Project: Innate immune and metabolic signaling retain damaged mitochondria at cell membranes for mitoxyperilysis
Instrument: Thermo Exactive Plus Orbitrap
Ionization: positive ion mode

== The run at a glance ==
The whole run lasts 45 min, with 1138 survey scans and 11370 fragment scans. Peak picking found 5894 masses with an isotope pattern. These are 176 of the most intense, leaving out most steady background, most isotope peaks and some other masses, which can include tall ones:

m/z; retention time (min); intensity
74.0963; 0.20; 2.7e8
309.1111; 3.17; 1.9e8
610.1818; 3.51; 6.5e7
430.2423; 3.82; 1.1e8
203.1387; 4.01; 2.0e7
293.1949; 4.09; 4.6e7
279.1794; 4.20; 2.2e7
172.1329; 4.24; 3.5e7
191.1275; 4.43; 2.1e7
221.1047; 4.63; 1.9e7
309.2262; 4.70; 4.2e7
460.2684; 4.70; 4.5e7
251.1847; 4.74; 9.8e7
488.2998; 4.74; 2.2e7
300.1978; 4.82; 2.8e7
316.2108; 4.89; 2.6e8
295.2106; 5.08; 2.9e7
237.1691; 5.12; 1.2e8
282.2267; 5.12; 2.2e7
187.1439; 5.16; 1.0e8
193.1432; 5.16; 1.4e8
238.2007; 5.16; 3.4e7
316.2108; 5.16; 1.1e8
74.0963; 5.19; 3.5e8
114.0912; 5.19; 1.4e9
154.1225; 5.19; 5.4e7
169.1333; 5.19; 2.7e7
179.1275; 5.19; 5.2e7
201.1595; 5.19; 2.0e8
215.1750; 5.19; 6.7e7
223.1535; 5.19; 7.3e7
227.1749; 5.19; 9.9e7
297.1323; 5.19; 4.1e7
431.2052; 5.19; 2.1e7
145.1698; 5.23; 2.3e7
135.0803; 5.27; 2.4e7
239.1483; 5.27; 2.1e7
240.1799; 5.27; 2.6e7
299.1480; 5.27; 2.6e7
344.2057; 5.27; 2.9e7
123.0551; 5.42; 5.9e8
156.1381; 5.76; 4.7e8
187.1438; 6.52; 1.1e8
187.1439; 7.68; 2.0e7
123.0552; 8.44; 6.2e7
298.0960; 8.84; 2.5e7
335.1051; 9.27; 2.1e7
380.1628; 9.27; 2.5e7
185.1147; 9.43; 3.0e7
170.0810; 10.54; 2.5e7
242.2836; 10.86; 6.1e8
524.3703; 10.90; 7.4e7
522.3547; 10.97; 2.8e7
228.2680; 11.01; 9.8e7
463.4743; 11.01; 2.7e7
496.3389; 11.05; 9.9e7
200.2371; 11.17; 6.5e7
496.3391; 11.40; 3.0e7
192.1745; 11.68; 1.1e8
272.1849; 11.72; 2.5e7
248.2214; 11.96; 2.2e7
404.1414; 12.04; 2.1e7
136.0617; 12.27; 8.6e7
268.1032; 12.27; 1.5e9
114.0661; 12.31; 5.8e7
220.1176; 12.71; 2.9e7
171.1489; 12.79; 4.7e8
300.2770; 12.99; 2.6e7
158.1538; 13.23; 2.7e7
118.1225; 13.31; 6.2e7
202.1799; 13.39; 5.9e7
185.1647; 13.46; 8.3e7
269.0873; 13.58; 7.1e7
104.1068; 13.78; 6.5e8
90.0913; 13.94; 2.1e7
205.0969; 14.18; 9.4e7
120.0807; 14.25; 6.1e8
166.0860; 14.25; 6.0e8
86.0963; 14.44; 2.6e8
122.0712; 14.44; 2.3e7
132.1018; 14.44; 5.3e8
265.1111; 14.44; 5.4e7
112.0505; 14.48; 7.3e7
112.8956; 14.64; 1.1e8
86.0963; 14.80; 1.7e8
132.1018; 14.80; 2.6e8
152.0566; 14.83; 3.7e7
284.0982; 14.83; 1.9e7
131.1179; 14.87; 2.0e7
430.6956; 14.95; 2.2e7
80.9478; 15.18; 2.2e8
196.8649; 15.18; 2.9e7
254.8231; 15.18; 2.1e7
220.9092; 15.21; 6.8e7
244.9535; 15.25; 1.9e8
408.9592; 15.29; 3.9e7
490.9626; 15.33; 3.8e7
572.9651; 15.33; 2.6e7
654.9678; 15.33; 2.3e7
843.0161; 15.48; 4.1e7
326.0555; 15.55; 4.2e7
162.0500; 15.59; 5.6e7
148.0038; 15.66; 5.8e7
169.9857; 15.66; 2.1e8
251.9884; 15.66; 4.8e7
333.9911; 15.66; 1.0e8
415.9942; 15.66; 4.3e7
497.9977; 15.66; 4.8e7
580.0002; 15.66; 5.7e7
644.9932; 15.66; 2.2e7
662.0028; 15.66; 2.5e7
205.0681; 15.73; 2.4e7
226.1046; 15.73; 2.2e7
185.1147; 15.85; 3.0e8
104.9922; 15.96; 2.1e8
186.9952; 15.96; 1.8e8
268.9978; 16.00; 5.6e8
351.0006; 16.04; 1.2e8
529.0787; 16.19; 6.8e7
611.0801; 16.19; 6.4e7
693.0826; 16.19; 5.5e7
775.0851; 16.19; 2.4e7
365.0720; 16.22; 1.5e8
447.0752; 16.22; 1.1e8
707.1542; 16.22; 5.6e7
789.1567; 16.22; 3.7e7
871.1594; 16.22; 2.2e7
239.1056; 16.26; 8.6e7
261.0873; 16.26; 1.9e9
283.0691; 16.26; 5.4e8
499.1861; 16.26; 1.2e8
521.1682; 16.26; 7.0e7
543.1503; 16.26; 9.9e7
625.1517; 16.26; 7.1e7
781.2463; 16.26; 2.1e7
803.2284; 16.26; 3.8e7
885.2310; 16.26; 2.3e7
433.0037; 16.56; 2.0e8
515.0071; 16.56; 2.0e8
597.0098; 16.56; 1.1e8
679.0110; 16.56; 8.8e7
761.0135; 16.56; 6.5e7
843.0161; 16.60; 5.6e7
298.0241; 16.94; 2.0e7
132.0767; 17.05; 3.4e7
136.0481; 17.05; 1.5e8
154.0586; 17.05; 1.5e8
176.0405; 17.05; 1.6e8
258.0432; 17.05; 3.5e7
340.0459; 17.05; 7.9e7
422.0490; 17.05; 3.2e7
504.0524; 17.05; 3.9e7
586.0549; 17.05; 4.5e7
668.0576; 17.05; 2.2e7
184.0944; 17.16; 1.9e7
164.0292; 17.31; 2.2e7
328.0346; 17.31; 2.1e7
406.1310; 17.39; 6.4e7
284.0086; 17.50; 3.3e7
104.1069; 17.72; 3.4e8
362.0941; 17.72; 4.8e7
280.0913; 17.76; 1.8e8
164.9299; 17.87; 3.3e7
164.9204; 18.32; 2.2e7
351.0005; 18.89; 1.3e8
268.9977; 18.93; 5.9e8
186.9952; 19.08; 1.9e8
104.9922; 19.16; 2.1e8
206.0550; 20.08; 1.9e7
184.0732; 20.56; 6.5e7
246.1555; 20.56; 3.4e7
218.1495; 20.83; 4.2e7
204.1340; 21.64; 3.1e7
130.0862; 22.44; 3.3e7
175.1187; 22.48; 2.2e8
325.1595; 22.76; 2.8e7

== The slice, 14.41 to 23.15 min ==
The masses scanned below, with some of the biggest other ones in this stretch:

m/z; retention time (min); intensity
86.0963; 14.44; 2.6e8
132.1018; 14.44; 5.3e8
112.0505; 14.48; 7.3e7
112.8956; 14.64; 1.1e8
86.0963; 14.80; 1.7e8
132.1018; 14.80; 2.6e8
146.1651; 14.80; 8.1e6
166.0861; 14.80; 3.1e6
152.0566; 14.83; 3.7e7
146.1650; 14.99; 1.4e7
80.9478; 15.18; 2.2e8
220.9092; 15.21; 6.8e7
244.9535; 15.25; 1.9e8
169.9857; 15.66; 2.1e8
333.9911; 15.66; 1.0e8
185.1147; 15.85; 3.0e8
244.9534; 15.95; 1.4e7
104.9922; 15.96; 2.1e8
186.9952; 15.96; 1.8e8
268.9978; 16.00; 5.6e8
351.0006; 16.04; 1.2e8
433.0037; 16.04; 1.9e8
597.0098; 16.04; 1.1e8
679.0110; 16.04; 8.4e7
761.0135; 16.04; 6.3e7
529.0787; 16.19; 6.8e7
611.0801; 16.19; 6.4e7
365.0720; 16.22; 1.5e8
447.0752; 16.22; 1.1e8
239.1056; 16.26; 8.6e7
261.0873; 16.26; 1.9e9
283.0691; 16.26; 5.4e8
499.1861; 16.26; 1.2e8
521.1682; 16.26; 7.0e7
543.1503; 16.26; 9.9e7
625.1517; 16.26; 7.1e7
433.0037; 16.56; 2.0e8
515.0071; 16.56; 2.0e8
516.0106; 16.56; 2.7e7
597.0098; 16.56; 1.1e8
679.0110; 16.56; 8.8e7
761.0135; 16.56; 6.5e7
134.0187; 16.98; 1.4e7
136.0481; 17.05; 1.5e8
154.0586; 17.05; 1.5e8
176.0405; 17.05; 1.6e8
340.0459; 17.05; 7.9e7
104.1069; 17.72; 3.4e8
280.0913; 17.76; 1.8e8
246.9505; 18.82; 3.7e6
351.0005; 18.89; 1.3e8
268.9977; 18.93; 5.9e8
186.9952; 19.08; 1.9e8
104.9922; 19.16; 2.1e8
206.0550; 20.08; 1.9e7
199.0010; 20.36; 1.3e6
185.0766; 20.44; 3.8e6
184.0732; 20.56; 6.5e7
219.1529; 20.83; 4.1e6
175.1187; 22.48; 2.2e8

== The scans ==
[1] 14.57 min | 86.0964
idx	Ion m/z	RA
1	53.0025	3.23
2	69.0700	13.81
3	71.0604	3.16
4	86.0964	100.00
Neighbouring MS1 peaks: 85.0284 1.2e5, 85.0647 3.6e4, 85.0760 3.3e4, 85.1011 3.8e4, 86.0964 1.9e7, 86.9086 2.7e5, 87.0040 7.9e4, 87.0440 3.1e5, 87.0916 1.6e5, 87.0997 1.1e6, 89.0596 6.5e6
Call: The ion is C5H12N+. Estimated probability 1.00.

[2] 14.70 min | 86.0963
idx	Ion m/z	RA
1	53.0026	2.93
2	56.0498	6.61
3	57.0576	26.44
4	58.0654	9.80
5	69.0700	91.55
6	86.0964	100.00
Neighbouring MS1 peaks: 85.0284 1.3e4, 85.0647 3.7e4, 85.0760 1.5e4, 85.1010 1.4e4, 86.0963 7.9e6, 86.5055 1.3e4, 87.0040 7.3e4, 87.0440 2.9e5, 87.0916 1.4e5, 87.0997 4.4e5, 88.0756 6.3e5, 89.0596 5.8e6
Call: Fragments: 69.0700 C5H9+, 58.0654 C3H8N+, 56.0498 C3H6N+. The ion is C5H12N+. Estimated probability 1.00.

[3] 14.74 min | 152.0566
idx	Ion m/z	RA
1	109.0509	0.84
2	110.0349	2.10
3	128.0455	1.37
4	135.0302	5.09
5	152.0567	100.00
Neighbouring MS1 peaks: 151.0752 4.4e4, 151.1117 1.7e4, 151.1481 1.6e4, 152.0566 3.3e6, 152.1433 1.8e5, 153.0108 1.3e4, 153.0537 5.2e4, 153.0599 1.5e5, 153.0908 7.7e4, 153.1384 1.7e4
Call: Peaks explained: 135.0302 C5H3N4O+, 110.0349 C4H4N3O+, 109.0509 C4H5N4+. The ion is C5H6N5O+. Estimated probability 1.00.

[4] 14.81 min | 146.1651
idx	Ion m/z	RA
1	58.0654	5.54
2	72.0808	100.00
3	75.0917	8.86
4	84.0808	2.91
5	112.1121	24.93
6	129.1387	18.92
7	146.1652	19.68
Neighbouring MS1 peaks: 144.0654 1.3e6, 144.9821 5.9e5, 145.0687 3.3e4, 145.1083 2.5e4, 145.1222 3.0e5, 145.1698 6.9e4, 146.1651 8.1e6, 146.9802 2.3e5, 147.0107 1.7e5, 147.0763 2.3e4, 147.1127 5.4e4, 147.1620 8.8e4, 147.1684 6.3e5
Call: The precursor loses H3N (ammonia) to 129.1387. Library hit: spermidine; C7H19N3; [M+H]+; NCCCCNCCCN.

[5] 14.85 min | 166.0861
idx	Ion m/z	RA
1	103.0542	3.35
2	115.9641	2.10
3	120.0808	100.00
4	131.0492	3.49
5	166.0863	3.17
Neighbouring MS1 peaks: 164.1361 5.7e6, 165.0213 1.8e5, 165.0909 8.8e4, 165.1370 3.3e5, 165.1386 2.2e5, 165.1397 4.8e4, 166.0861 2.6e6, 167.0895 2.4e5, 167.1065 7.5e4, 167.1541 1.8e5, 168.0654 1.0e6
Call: Fragment formulas: 131.0492 C9H7O+, 120.0808 C8H10N+, 103.0542 C8H7+. Level 2: Phenylalanine | C9H11NO2 | [M+H]+ | NC(Cc1ccccc1)C(=O)O

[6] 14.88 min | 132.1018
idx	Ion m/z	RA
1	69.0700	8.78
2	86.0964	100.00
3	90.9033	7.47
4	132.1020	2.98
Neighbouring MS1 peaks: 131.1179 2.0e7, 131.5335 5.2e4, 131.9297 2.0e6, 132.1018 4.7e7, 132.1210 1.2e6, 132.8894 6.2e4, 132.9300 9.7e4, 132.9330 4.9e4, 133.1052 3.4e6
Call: Assigned product ions: 86.0964 C5H12N+, 69.0700 C5H9+. The ion is C6H14NO2+. Estimated probability 1.00.
Candidates for C6H13NO2 [M+H]+, with the chance of each: Leucine, CC(C)CC(N)C(=O)O 34%; Isoleucine, CCC(C)C(N)C(=O)O 6%; Norleucine, CCCCC(N)C(=O)O 3%; none of these 57%

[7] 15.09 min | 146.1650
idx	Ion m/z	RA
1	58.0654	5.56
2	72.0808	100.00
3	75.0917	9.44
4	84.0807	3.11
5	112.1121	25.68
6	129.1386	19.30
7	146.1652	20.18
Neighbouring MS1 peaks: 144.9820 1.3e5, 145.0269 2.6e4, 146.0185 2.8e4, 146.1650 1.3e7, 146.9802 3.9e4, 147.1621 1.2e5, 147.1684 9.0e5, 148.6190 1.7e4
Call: Losses: H3N (ammonia) to 129.1386. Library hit: spermidine; C7H19N3; [M+H]+; NCCCNCCCCN.

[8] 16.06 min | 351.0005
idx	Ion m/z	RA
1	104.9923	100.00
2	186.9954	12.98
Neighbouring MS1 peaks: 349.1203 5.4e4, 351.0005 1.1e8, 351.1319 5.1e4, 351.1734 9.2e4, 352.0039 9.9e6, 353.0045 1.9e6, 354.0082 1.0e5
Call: Likely salt cluster ion: C8H12O8Na5+. Estimated probability 0.93.

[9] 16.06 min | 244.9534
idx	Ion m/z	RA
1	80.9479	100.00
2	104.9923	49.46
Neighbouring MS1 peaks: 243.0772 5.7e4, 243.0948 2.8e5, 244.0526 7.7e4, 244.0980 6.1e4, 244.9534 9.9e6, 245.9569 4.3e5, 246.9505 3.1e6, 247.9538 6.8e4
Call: Reads as inorganic or metal-containing ion. Estimated probability 0.80.

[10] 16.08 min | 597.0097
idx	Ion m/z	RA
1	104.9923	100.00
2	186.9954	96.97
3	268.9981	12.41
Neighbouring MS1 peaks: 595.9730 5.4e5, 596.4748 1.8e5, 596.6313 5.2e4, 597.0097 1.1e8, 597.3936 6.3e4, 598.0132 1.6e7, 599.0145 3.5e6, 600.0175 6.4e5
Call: Likely salt cluster ion: C14H21O14Na8+. Estimated probability 0.92.

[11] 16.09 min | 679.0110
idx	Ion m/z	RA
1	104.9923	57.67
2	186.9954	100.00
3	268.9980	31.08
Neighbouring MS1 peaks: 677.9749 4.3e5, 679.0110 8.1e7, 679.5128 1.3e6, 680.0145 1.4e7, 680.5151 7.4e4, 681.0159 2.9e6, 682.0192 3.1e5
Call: Likely salt cluster ion: C16H24O16Na9+. Estimated probability 0.62.

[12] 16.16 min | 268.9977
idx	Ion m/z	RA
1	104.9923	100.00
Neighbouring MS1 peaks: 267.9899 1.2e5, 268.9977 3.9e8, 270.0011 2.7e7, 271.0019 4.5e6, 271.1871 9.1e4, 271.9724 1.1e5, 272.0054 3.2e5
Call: Likely salt cluster ion: C6H9O6Na4+. This scan alone may not settle the call. Estimated probability 0.95.

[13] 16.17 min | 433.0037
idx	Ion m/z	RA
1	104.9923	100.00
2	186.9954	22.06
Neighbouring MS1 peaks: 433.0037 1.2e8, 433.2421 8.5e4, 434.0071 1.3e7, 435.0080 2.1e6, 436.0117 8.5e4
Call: Likely salt cluster ion: C10H15O10Na6+. Estimated probability 0.79.

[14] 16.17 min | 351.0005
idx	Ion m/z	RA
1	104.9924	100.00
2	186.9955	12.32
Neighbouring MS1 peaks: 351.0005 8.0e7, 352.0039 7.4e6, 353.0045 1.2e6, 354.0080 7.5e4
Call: Likely salt cluster ion: C8H12O8Na5+. Estimated probability 0.82.

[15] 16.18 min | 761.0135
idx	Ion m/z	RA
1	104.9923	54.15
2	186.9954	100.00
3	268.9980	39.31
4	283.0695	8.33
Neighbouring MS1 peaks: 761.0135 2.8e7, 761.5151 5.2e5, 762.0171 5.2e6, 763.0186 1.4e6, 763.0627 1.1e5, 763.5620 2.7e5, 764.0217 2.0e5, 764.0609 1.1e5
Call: Likely salt cluster ion: C18H27O18Na10+. Estimated probability 0.85.

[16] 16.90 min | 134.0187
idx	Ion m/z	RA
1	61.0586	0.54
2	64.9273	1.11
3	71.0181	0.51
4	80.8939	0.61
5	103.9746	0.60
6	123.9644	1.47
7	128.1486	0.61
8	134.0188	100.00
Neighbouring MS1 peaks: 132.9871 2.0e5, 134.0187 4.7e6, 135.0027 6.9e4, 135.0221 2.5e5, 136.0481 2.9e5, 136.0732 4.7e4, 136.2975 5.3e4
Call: Reads as inorganic or metal-containing ion. Estimated probability 0.65.

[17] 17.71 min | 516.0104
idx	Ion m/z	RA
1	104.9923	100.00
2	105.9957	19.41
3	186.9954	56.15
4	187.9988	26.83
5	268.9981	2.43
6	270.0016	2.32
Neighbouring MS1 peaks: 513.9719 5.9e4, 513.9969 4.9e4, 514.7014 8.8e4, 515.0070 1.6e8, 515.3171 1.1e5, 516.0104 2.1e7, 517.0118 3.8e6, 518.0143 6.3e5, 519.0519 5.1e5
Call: Candidate ion formulas, none certain: C15H20NO13P2S+ 0.11.

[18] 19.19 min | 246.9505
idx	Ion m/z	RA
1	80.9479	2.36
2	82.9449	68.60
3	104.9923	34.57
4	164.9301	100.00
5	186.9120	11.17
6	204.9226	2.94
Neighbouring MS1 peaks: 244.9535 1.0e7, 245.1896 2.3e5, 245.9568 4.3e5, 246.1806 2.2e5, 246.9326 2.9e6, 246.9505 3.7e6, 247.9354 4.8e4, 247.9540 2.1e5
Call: Reads as inorganic or metal-containing ion. Estimated probability 0.80.

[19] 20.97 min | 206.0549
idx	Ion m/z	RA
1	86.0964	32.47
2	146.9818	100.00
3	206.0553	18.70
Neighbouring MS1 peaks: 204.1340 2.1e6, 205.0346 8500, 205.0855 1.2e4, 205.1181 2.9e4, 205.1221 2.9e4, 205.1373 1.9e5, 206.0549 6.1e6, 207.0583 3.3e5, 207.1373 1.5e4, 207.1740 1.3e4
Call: Precursor loses C3H9N to 146.9818. Peaks explained: 146.9818 C2H5NaO4P+, 86.0964 C5H12N+. [M+Na]+ of C5H14NO4P, probably Phosphocholine, C[N+](C)(C)CCOP(=O)([O-])O. Estimated probability 0.89.
Candidates for C5H14NO4P [M+Na]+, with the chance of each: Phosphocholine, C[N+](C)(C)CCOP(=O)([O-])O 89%; none of these 11%

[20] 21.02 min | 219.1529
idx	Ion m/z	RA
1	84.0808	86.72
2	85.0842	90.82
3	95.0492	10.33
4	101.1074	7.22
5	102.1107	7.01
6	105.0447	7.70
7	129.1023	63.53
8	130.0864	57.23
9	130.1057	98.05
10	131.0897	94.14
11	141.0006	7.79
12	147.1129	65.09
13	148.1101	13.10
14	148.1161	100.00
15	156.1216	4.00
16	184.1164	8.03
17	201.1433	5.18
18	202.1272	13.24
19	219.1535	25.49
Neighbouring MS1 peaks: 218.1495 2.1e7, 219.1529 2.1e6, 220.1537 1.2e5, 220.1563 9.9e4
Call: Precursor loses NH3 to 202.1272. The ion is C9H20N3O3+. The selected precursor is its M+1 isotope peak.

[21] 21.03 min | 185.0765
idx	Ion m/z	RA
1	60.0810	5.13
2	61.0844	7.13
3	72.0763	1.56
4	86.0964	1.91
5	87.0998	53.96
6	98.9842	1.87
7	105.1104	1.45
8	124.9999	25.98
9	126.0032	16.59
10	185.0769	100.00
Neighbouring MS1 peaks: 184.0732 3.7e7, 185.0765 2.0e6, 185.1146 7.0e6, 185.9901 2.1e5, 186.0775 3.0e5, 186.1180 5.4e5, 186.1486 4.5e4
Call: Precursor loses C3H9N to 126.0032, H3PO4 to 87.0998. The ion is C5H15NO4P+. The selected precursor is its M+1 isotope peak. The spectrum may be mixed.

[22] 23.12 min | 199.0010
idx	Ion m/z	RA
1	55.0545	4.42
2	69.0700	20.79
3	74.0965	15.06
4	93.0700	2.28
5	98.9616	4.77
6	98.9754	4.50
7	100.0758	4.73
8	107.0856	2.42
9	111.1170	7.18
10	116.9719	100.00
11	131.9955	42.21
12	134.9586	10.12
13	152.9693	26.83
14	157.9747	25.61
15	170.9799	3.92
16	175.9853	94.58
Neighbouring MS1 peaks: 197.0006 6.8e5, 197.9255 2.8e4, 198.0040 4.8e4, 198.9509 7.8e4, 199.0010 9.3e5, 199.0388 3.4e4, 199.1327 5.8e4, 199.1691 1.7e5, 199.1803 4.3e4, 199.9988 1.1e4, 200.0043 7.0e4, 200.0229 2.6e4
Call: Reads as inorganic or metal-containing ion. Estimated probability 0.80.

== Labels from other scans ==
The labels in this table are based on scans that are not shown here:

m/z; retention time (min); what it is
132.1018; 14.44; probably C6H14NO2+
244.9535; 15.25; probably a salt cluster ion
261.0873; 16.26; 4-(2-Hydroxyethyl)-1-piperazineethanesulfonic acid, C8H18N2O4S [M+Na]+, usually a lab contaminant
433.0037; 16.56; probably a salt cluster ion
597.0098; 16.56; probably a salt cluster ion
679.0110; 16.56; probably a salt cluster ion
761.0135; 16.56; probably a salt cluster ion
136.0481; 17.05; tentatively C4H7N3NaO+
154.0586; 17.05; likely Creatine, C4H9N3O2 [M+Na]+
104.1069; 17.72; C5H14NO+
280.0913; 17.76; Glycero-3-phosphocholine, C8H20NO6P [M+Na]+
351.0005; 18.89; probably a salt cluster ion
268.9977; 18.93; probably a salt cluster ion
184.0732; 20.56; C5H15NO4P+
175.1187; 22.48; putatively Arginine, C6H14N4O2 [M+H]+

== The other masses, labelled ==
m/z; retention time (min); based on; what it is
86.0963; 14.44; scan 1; C5H12N+
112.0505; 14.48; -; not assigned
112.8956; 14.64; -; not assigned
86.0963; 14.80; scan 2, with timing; C5H12N+, probably an in-source fragment of the molecule that gives 132.1018 (C6H14NO2+)
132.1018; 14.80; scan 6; C6H14NO2+
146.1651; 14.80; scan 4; putatively spermidine, C7H19N3 [M+H]+
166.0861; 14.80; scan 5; putatively Phenylalanine, C9H11NO2 [M+H]+
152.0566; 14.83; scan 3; C5H6N5O+
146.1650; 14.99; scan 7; putatively spermidine, C7H19N3 [M+H]+
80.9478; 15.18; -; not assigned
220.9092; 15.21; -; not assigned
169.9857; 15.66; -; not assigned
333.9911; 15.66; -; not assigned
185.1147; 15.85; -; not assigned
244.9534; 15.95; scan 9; probably an inorganic or metal-containing ion
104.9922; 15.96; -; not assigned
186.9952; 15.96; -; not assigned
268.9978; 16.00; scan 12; probably a salt cluster ion
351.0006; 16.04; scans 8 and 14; probably a salt cluster ion
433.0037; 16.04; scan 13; probably a salt cluster ion
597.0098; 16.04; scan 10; probably a salt cluster ion
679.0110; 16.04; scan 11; probably a salt cluster ion
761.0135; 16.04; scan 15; probably a salt cluster ion
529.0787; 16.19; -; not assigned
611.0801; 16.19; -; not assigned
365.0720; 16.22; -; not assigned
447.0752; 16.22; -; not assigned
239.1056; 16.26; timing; probably [M+H]+ of the molecule that gives 261.0873 (C8H18N2O4S), usually a lab contaminant
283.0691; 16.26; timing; probably [M+2Na-H]+ of the molecule that gives 261.0873 (C8H18N2O4S), usually a lab contaminant
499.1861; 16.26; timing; probably [2M+Na]+ of the molecule that gives 261.0873 (C8H18N2O4S), usually a lab contaminant
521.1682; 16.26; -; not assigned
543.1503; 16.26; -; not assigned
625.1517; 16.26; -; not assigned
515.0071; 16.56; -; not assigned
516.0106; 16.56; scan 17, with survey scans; probably an isotope peak of 515.0071
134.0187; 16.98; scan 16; probably an inorganic or metal-containing ion
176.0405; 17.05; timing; probably [M+2Na-H]+ of the molecule that gives 154.0586 (likely Creatine)
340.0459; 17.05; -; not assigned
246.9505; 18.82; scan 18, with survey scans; probably an isotope peak of 244.9535
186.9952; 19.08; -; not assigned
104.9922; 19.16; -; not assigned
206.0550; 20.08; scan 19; likely Phosphocholine, C5H14NO4P [M+Na]+
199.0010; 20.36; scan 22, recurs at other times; probably an inorganic or metal-containing ion (perhaps background, or a peak's tail)
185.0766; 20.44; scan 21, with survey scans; probably an isotope peak of 184.0732
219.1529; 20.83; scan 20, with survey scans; probably an isotope peak of 218.1495

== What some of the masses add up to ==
- At 16.26 min, 4 masses probably come from one molecule, 4-(2-Hydroxyethyl)-1-piperazineethanesulfonic acid (C8H18N2O4S), usually a lab contaminant: 261.0873 [M+Na]+, 239.1056 [M+H]+, 283.0691 [M+2Na-H]+ and 499.1861 [2M+Na]+.
- At 17.05 min, 2 masses probably come from one molecule, likely Creatine (C4H9N3O2): 154.0586 [M+Na]+ and 176.0405 [M+2Na-H]+.